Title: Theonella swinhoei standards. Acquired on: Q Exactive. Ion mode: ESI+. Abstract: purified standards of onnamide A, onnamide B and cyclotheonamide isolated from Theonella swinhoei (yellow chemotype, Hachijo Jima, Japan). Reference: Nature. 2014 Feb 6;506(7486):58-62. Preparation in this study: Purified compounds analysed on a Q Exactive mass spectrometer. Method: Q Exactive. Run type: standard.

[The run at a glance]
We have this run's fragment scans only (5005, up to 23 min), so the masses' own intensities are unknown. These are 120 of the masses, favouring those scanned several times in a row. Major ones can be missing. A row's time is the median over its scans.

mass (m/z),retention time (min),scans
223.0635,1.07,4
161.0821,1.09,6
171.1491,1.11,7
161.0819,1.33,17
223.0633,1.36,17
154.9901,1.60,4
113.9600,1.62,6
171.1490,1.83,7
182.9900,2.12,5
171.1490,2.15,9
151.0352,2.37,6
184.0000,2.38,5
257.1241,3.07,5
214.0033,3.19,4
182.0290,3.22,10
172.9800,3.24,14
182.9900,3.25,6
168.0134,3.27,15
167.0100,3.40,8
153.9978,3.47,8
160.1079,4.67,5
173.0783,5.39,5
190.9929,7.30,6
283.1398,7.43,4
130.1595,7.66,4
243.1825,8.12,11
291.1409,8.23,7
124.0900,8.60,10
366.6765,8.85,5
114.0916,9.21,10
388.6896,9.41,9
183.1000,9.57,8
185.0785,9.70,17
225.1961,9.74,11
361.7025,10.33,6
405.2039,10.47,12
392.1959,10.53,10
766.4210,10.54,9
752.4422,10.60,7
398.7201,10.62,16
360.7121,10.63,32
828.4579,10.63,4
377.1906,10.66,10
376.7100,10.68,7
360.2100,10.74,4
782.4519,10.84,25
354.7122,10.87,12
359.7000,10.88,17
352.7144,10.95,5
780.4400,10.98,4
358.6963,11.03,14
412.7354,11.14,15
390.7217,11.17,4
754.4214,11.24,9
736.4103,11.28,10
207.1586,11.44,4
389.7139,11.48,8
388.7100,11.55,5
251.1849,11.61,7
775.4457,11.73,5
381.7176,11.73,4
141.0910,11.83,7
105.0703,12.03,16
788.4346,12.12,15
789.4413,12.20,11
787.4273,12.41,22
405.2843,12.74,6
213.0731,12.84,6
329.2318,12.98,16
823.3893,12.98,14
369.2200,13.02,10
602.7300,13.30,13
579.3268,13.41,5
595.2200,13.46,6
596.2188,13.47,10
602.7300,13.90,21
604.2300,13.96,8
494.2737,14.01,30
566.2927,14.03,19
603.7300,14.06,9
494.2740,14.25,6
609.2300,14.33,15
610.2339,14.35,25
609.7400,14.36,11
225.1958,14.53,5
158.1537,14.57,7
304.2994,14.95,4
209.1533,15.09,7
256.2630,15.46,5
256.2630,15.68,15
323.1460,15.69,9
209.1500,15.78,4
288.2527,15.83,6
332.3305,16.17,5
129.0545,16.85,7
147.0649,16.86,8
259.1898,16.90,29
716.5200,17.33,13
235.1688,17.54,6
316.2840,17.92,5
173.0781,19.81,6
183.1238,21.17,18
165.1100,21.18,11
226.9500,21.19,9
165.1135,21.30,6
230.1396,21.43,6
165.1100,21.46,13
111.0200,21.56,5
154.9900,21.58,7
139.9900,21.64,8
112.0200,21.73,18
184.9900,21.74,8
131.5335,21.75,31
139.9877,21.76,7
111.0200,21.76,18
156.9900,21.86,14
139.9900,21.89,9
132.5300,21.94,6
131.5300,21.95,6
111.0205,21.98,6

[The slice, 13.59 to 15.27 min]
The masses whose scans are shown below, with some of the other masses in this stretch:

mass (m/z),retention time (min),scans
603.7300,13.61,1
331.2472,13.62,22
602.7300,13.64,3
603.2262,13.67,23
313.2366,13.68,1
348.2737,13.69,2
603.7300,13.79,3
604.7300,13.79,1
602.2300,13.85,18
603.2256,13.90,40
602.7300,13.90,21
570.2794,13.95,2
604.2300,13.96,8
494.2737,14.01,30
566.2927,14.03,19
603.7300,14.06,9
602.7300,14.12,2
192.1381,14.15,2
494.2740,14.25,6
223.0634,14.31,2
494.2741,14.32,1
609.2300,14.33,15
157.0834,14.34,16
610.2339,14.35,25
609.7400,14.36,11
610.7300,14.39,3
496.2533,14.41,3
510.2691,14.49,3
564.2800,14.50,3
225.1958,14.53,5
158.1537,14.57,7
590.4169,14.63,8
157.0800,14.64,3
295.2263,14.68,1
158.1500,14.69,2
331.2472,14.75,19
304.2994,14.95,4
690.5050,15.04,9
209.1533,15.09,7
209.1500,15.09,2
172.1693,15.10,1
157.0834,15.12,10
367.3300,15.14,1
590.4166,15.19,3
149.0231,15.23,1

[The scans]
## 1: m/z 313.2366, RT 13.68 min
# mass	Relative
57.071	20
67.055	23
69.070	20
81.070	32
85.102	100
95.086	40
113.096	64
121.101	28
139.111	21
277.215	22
Ion formula C18H33O4+; adduct and structure open.
Possible structures for C18H32O4 [M+H]+ (probability):
- 10,12-dioxooctadecanoic acid, CCCCCCC(=O)CC(=O)CCCCCCCCC(=O)O (0.13)
- not listed (0.87)
Annotated peaks:
- 57.071 C4H9+
- 67.055 C5H7+
- 69.070 C5H9+
- 81.070 C6H9+
- 85.102 C6H13+
- 95.086 C7H11+
- 113.096 C7H13O+
- 121.101 C9H13+
- 139.111 C9H15O+

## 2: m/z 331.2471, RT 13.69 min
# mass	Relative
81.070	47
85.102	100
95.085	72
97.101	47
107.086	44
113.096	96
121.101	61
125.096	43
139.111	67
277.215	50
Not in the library, but it fragments like FA 18:1;O2 offset by +15.9949 = +O. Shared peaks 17, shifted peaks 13. Formula C18H34O5, [M+H]+. The scaffold is a hypothesis.
Annotated peaks:
- 81.070 C6H9+
- 85.102 C6H13+
- 95.085 C7H11+
- 97.101 C7H13+
- 107.086 C8H11+
- 113.096 C7H13O+
- 121.101 C9H13+
- 125.096 C8H13O+
- 139.111 C9H15O+

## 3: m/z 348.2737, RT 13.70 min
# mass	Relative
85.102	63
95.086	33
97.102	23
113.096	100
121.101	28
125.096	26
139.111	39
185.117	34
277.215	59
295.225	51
Comes out with scan 2, and together they fit one molecule, C18H34O5, as [M+H]+ there and [M+NH4]+ here. Tentatively the lipid FA 18:1;O3 (C18H34O5, [M+NH4]+).
Annotated peaks:
- 85.102 C6H13+
- 95.086 C7H11+
- 97.102 C7H13+
- 113.096 C7H13O+
- 121.101 C9H13+
- 125.096 C8H13O+
- 139.111 C9H15O+
- 185.117 C10H17O3+

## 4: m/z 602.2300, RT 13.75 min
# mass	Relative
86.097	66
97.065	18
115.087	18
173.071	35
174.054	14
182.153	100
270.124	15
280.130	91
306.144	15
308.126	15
By mass alone: 115.087 C5H11N2O+, 97.065 C6H9O+, 86.097 C5H12N+.

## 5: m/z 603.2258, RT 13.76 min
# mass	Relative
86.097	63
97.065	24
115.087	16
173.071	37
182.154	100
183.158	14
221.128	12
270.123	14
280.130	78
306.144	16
By mass alone: 115.087 C5H11N2O+, 97.065 C6H9O+, 86.097 C5H12N+.

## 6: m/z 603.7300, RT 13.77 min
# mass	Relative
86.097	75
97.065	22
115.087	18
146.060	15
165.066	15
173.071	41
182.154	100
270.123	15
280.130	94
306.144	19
By mass alone: 115.087 C5H11N2O+, 97.065 C6H9O+, 86.097 C5H12N+.

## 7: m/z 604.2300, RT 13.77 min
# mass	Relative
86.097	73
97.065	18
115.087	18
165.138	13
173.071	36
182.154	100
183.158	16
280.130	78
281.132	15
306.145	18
By mass alone: 115.087 C5H11N2O+, 97.065 C6H9O+, 86.097 C5H12N+.

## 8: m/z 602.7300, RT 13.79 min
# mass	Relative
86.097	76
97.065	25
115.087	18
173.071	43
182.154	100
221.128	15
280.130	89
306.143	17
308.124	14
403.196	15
By mass alone: 115.087 C5H11N2O+, 97.065 C6H9O+, 86.097 C5H12N+.

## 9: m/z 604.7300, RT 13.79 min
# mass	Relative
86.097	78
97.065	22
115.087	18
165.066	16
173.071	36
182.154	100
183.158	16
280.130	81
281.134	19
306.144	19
By mass alone: 115.087 C5H11N2O+, 97.065 C6H9O+, 86.097 C5H12N+.

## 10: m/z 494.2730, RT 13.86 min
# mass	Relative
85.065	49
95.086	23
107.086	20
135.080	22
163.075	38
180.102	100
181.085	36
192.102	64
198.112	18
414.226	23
Tentative composition C26H40NO8+.
Annotated peaks:
- 85.065 C5H9O+
- 95.086 C7H11+
- 107.086 C8H11+
- 135.080 C9H11O+
- 163.075 C10H11O2+
- 180.102 C10H14NO2+
- 192.102 C11H14NO2+
- 198.112 C10H16NO3+
- 414.226 C21H34O8+•

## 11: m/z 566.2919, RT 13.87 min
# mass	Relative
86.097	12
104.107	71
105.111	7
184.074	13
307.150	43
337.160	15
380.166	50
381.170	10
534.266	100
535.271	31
Ion C27H45NNaO10+, likely [M+Na]+ of C27H45NO10; structure open.

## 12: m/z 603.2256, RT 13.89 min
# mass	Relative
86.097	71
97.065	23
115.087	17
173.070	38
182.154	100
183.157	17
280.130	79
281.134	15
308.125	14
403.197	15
Best formula C33H27FN8O3 as [M+H]+; not identified further.
Annotated peaks:
- 86.097 C5H12N+
- 97.065 C6H9O+
- 115.087 C5H11N2O+
- 280.130 C14H14N7+
- 308.125 C15H14N7O+

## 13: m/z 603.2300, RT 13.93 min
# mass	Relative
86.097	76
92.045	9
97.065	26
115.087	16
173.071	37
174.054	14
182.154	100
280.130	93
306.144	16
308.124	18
Formula C26H31FN8O8 ([M+H]+), rings plus double bonds: 15. No structure assigned.
Annotated peaks:
- 86.097 C5H12N+
- 97.065 C6H9O+
- 115.087 C5H11N2O+
- 280.130 C13H18N3O4+
- 306.144 C7H21FN5O7+
- 308.124 C14H18N3O5+

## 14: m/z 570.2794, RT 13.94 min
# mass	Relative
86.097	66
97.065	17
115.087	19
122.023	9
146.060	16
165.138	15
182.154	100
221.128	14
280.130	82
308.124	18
By mass alone: 165.138 C10H17N2+, 115.087 C5H11N2O+, 97.065 C6H9O+, 86.097 C5H12N+.

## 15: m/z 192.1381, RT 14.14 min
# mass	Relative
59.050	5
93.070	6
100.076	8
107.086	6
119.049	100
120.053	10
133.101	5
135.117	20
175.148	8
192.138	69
Ion formula C12H18NO+; adduct and structure open. Likely class: Benzene and substituted derivatives.
Annotated peaks:
- 59.050 C3H7O+
- 93.070 C7H9+
- 100.076 C5H10NO+
- 107.086 C8H11+
- 119.049 C8H7O+
- 133.101 C10H13+
- 135.117 C10H15+
- 192.138 C12H18NO+ precursor

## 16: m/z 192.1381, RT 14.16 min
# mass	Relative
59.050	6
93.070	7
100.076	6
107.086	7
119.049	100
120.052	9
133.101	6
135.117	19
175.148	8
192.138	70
Ion formula C12H18NO+; adduct and structure open. Likely class: Benzene and substituted derivatives.
Annotated peaks:
- 59.050 C3H7O+
- 93.070 C7H9+
- 100.076 C5H10NO+
- 107.086 C8H11+
- 119.049 C8H7O+
- 133.101 C10H13+
- 135.117 C10H15+
- 192.138 C12H18NO+ precursor

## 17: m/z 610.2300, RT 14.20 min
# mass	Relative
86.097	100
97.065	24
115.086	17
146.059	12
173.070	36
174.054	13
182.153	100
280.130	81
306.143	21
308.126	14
By mass alone: 115.086 C5H11N2O+, 97.065 C6H9O+, 86.097 C5H12N+.

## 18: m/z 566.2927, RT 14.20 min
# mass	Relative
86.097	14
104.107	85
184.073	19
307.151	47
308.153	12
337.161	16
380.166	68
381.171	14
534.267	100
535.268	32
Ion C27H45NNaO10+, likely [M+Na]+ of C27H45NO10; structure open. Likely class: Pyranodioxins.
Possible structures for C27H45NO10 [M+Na]+ (probability):
- C=C1CC(OC)(C(O)C(=O)NC2OCOC3C2OC(CC(O)CCCC=O)C(C)(C)C3OC)OC(C)C1C (0.42)
- C=C1CC(OC)(C(O)C(=O)NC2OCOC3C2OC(CC2CCCC(O)O2)C(C)(C)C3OC)OC(C)C1C (0.21)
- C=C1CC(OC)(C(O)C(=O)NC2OCOC3CC(C)(C)C(CC(O)CCCC(=O)OC)OC32)OC(C)C1C (0.07)
- not listed (0.30)
Annotated peaks:
- 86.097 C5H12N+
- 104.107 C5H14NO+
- 534.267 C26H41NNaO9+

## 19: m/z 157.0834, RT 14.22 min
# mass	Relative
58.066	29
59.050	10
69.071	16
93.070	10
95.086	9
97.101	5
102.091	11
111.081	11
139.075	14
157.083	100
Tentative composition C6H14NaO3+. The call may need more than this one scan.

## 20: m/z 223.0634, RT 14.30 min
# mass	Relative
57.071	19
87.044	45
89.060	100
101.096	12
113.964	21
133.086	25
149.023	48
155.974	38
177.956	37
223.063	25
By mass alone: 101.096 C6H13O+, 89.060 C4H9O2+, 87.044 C4H7O2+, 57.071 C4H9+.

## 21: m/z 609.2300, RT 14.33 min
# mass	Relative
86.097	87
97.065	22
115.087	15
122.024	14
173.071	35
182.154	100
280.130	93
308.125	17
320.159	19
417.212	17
By mass alone: 115.087 C5H11N2O+, 97.065 C6H9O+, 86.097 C5H12N+.

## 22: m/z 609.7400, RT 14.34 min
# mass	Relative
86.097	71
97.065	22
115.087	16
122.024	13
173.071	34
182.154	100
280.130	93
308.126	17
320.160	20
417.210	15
By mass alone: 115.087 C5H11N2O+, 97.065 C6H9O+, 86.097 C5H12N+.

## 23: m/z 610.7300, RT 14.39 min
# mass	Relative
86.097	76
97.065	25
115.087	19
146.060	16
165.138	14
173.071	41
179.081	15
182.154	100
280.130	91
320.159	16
By mass alone: 115.087 C5H11N2O+, 97.065 C6H9O+, 86.097 C5H12N+.

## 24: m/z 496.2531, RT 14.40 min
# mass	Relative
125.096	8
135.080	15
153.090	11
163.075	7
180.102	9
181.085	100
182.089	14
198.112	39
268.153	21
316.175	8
Ion C25H38NO9+, likely [M+H]+ of C25H37NO9; structure open.
Annotated peaks:
- 125.096 C8H13O+
- 135.080 C9H11O+
- 163.075 C10H11O2+
- 180.102 C10H14NO2+
- 181.085 C10H13O3+
- 198.112 C10H16NO3+

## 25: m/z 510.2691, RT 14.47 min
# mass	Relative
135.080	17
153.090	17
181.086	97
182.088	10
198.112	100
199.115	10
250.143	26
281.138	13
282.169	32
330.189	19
Ion formula C26H40NO9+; adduct and structure open.
Annotated peaks:
- 135.080 C9H11O+
- 181.086 C10H13O3+
- 198.112 C10H16NO3+

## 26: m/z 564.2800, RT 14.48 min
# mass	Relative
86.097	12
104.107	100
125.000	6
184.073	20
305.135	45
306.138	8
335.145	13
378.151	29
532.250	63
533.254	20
Ion C27H43NNaO10+, likely [M+Na]+ of C27H43NO10; structure open. Likely class: Pyranodioxins.
Possible structures for C27H43NO10 [M+Na]+ (probability):
- C=C1CC(OC)(C(O)C(=O)NC2OCOC3C2OC(CC2CCCC(=O)O2)C(C)(C)C3OC)OC(C)C1C (0.45)
- C=C1CC(OC)(C(O)C(=O)NC2OCOC3C2OC(CC(=O)CCCC=O)C(C)(C)C3OC)OC(C)C1C (in silico) (0.03)
- not listed (0.52)
Annotated peaks:
- 86.097 C5H12N+
- 104.107 C5H14NO+

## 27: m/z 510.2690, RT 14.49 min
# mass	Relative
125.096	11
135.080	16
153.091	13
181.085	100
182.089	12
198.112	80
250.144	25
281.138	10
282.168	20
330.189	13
Ion formula C26H40NO9+; adduct and structure open.
Annotated peaks:
- 125.096 C8H13O+
- 135.080 C9H11O+
- 153.091 C9H13O2+
- 181.085 C10H13O3+
- 198.112 C10H16NO3+
- 250.144 C14H20NO3+
- 281.138 C15H21O5+

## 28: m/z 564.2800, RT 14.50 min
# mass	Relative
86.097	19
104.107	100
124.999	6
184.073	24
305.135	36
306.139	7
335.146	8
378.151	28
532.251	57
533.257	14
Ion C27H43NNaO10+, likely [M+Na]+ of C27H43NO10; structure open. Likely class: Pyranodioxins.
Possible structures for C27H43NO10 [M+Na]+ (probability):
- C=C1CC(OC)(C(O)C(=O)NC2OCOC3C2OC(CC2CCCC(=O)O2)C(C)(C)C3OC)OC(C)C1C (0.45)
- C=C1CC(OC)(C(O)C(=O)NC2OCOC3C2OC(CC(=O)CCCC=O)C(C)(C)C3OC)OC(C)C1C (in silico) (0.03)
- not listed (0.52)
Annotated peaks:
- 86.097 C5H12N+
- 104.107 C5H14NO+
- 305.135 C15H22NaO5+
- 335.146 C16H24NaO6+
- 532.251 C26H39NNaO9+

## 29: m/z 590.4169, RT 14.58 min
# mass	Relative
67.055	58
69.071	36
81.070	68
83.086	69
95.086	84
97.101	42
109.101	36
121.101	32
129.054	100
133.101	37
Ion C31H61NO7P+, likely [M+H]+ of C31H60NO7P; structure open. Likely class: Glycerophospholipids.
Annotated peaks:
- 67.055 C5H7+
- 69.071 C5H9+
- 81.070 C6H9+
- 83.086 C6H11+
- 95.086 C7H11+
- 97.101 C7H13+
- 109.101 C8H13+
- 121.101 C9H13+
- 129.054 C6H9O3+
- 133.101 C10H13+

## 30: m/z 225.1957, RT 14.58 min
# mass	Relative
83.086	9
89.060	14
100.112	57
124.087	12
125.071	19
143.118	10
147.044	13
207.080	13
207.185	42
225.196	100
Tentatively Dicyclohexylurea, O=C(NC1CCCCC1)NC1CCCCC1 (C13H24N2O, [M+H]+). Likely class: Organic carbonic acids and derivatives.
Possible structures for C13H24N2O [M+H]+ (probability):
- Dicyclohexylurea, O=C(NC1CCCCC1)NC1CCCCC1 (0.52)
- not listed (0.48)
Annotated peaks:
- 83.086 C6H11+
- 100.112 C6H14N+
- 125.071 C6H9N2O+
- 143.118 C7H15N2O+
- 207.185 C13H23N2+
- 225.196 C13H25N2O+ precursor

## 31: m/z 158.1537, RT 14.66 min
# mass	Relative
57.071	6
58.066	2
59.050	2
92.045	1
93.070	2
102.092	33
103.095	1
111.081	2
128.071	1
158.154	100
Ion C9H20NO+, likely [M+H]+ of C9H19NO; structure open.
Annotated peaks:
- 57.071 C4H9+
- 58.066 C3H8N+
- 59.050 C3H7O+
- 102.092 C5H12NO+
- 158.154 C9H20NO+ precursor

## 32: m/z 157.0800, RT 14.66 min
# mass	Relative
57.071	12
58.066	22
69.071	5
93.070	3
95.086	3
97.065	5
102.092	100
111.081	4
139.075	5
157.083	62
By mass alone: 58.066 C3H8N+, 57.071 C4H9+.

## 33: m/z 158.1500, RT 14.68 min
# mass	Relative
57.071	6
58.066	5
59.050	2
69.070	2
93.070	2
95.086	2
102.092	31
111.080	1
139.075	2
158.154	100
No annotation.

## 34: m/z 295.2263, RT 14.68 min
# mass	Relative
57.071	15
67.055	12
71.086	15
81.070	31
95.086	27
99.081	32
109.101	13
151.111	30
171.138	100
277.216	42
Ion formula C18H31O3+; adduct and structure open.
Annotated peaks:
- 57.071 C4H9+
- 67.055 C5H7+
- 71.086 C5H11+
- 81.070 C6H9+
- 95.086 C7H11+
- 99.081 C6H11O+
- 109.101 C8H13+
- 151.111 C10H15O+
- 171.138 C10H19O2+
- 277.216 C18H29O2+

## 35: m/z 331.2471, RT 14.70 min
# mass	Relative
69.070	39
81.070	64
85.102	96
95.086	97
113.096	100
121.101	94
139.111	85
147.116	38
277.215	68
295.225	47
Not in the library, but it fragments like FA 18:1;O2 offset by +15.9949 = +O. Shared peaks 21, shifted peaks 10. Ion C18H35O5+, neutral C18H34O5. The scaffold is a hypothesis.
Annotated peaks:
- 69.070 C5H9+
- 81.070 C6H9+
- 85.102 C6H13+
- 95.086 C7H11+
- 113.096 C7H13O+
- 121.101 C9H13+
- 139.111 C9H15O+
- 147.116 C11H15+

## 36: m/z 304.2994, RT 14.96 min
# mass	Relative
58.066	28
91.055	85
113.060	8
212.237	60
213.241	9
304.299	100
[M]+ of C21H38N: Benzododecinium, CCCCCCCCCCCC[N+](C)(C)Cc1ccccc1, or an isomer much like it. Likely class: Benzene and substituted derivatives. A better scan would help confirm this.
Annotated peaks:
- 58.066 C3H8N+
- 91.055 C7H7+
- 304.299 C21H38N+ precursor

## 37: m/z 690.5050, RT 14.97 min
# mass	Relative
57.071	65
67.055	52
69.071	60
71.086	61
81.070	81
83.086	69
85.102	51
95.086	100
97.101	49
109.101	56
Ion formula C37H73NO8P+; adduct and structure open. Likely class: Glycerophospholipids.
Annotated peaks:
- 57.071 C4H9+
- 67.055 C5H7+
- 69.071 C5H9+
- 71.086 C5H11+
- 81.070 C6H9+
- 83.086 C6H11+
- 85.102 C6H13+
- 95.086 C7H11+
- 97.101 C7H13+
- 109.101 C8H13+

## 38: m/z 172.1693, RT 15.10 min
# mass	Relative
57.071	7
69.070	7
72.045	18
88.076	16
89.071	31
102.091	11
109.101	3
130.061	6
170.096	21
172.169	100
Ion C10H22NO+, likely [M+H]+ of C10H21NO; structure open.

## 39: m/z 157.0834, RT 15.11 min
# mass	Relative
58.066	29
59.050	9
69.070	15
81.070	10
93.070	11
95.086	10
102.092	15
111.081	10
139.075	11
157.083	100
Tentative composition C6H14NaO3+. The call may need more than this one scan.

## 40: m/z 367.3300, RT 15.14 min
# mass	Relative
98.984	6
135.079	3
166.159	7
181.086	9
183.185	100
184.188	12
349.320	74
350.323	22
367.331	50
Mass differences fit H2O to 349.320. By mass alone: 166.159 C11H20N+.

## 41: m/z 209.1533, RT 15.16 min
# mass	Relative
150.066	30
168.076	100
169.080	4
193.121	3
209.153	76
No confident match or formula.

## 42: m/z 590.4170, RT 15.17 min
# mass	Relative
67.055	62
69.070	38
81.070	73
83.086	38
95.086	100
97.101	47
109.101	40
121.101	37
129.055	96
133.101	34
Ion C31H61NO7P+, likely [M+H]+ of C31H60NO7P; structure open. Likely class: Glycerophospholipids.
Annotated peaks:
- 67.055 C5H7+
- 69.070 C5H9+
- 81.070 C6H9+
- 83.086 C6H11+
- 95.086 C7H11+
- 97.101 C7H13+
- 109.101 C8H13+
- 121.101 C9H13+
- 129.055 C6H9O3+
- 133.101 C10H13+

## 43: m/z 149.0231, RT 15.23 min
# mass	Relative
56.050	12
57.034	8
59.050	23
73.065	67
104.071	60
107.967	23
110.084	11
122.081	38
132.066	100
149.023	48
By mass alone: 57.034 C3H5O+.

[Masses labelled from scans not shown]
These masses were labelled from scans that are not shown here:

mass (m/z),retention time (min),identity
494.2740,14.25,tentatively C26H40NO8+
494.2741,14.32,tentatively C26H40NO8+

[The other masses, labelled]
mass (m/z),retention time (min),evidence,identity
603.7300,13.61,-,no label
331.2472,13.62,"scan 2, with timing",probably [M+H]+ of the molecule that gives 348.2737 (tentatively FA 18:1;O3)
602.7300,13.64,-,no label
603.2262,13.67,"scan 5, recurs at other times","no label (perhaps background, or a peak's tail)"
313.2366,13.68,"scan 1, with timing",probably [M+H-H2O]+ of the molecule that gives 348.2737 (tentatively FA 18:1;O3)
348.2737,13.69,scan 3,"tentatively FA 18:1;O3, C18H34O5 [M+NH4]+"
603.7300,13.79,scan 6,no label
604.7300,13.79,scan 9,no label
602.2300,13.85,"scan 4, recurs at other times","no label (perhaps background, or a peak's tail)"
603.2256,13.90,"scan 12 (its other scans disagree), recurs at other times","probably C33H27FN8O3 [M+H]+ (perhaps background, or a peak's tail)"
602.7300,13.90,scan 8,no label
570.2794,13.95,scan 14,no label
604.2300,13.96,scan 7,no label
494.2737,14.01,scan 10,tentatively C26H40NO8+
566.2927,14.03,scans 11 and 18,probably C27H45NO10 [M+Na]+
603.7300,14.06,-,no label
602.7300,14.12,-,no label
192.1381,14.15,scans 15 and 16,C12H18NO+
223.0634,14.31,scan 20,no label
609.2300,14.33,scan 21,no label
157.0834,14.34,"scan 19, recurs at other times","tentatively C6H14NaO3+ (perhaps background, or a peak's tail)"
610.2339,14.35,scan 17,no label
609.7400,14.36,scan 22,no label
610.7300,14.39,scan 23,no label
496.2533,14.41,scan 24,probably C25H37NO9 [M+H]+
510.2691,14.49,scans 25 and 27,C26H40NO9+
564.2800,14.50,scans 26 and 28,probably C27H43NO10 [M+Na]+
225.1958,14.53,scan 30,"tentatively Dicyclohexylurea, C13H24N2O [M+H]+, usually a lab contaminant"
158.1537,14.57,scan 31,probably C9H19NO [M+H]+
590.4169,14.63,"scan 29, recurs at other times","probably C31H60NO7P [M+H]+ (perhaps background, or a peak's tail)"
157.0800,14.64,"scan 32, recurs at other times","no label (perhaps background, or a peak's tail)"
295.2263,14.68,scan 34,C18H31O3+
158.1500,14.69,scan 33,no label
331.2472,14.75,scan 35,C18H35O5+
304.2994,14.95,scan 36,"likely Benzododecinium or an isomer, C21H38N [M]+, usually a lab contaminant"
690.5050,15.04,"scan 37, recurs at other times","C37H73NO8P+ (perhaps background, or a peak's tail)"
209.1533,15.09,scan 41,no label
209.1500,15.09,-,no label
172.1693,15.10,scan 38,probably C10H21NO [M+H]+
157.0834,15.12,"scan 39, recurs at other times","tentatively C6H14NaO3+ (perhaps background, or a peak's tail)"
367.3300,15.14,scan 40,no label
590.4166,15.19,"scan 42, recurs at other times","probably C31H60NO7P [M+H]+ (perhaps background, or a peak's tail)"
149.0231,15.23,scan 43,no label

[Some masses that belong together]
- At 13.69 min, 3 masses probably come from one molecule, tentatively FA 18:1;O3 (C18H34O5): 348.2737 [M+NH4]+, 331.2472 [M+H]+ and 313.2366 [M+H-H2O]+.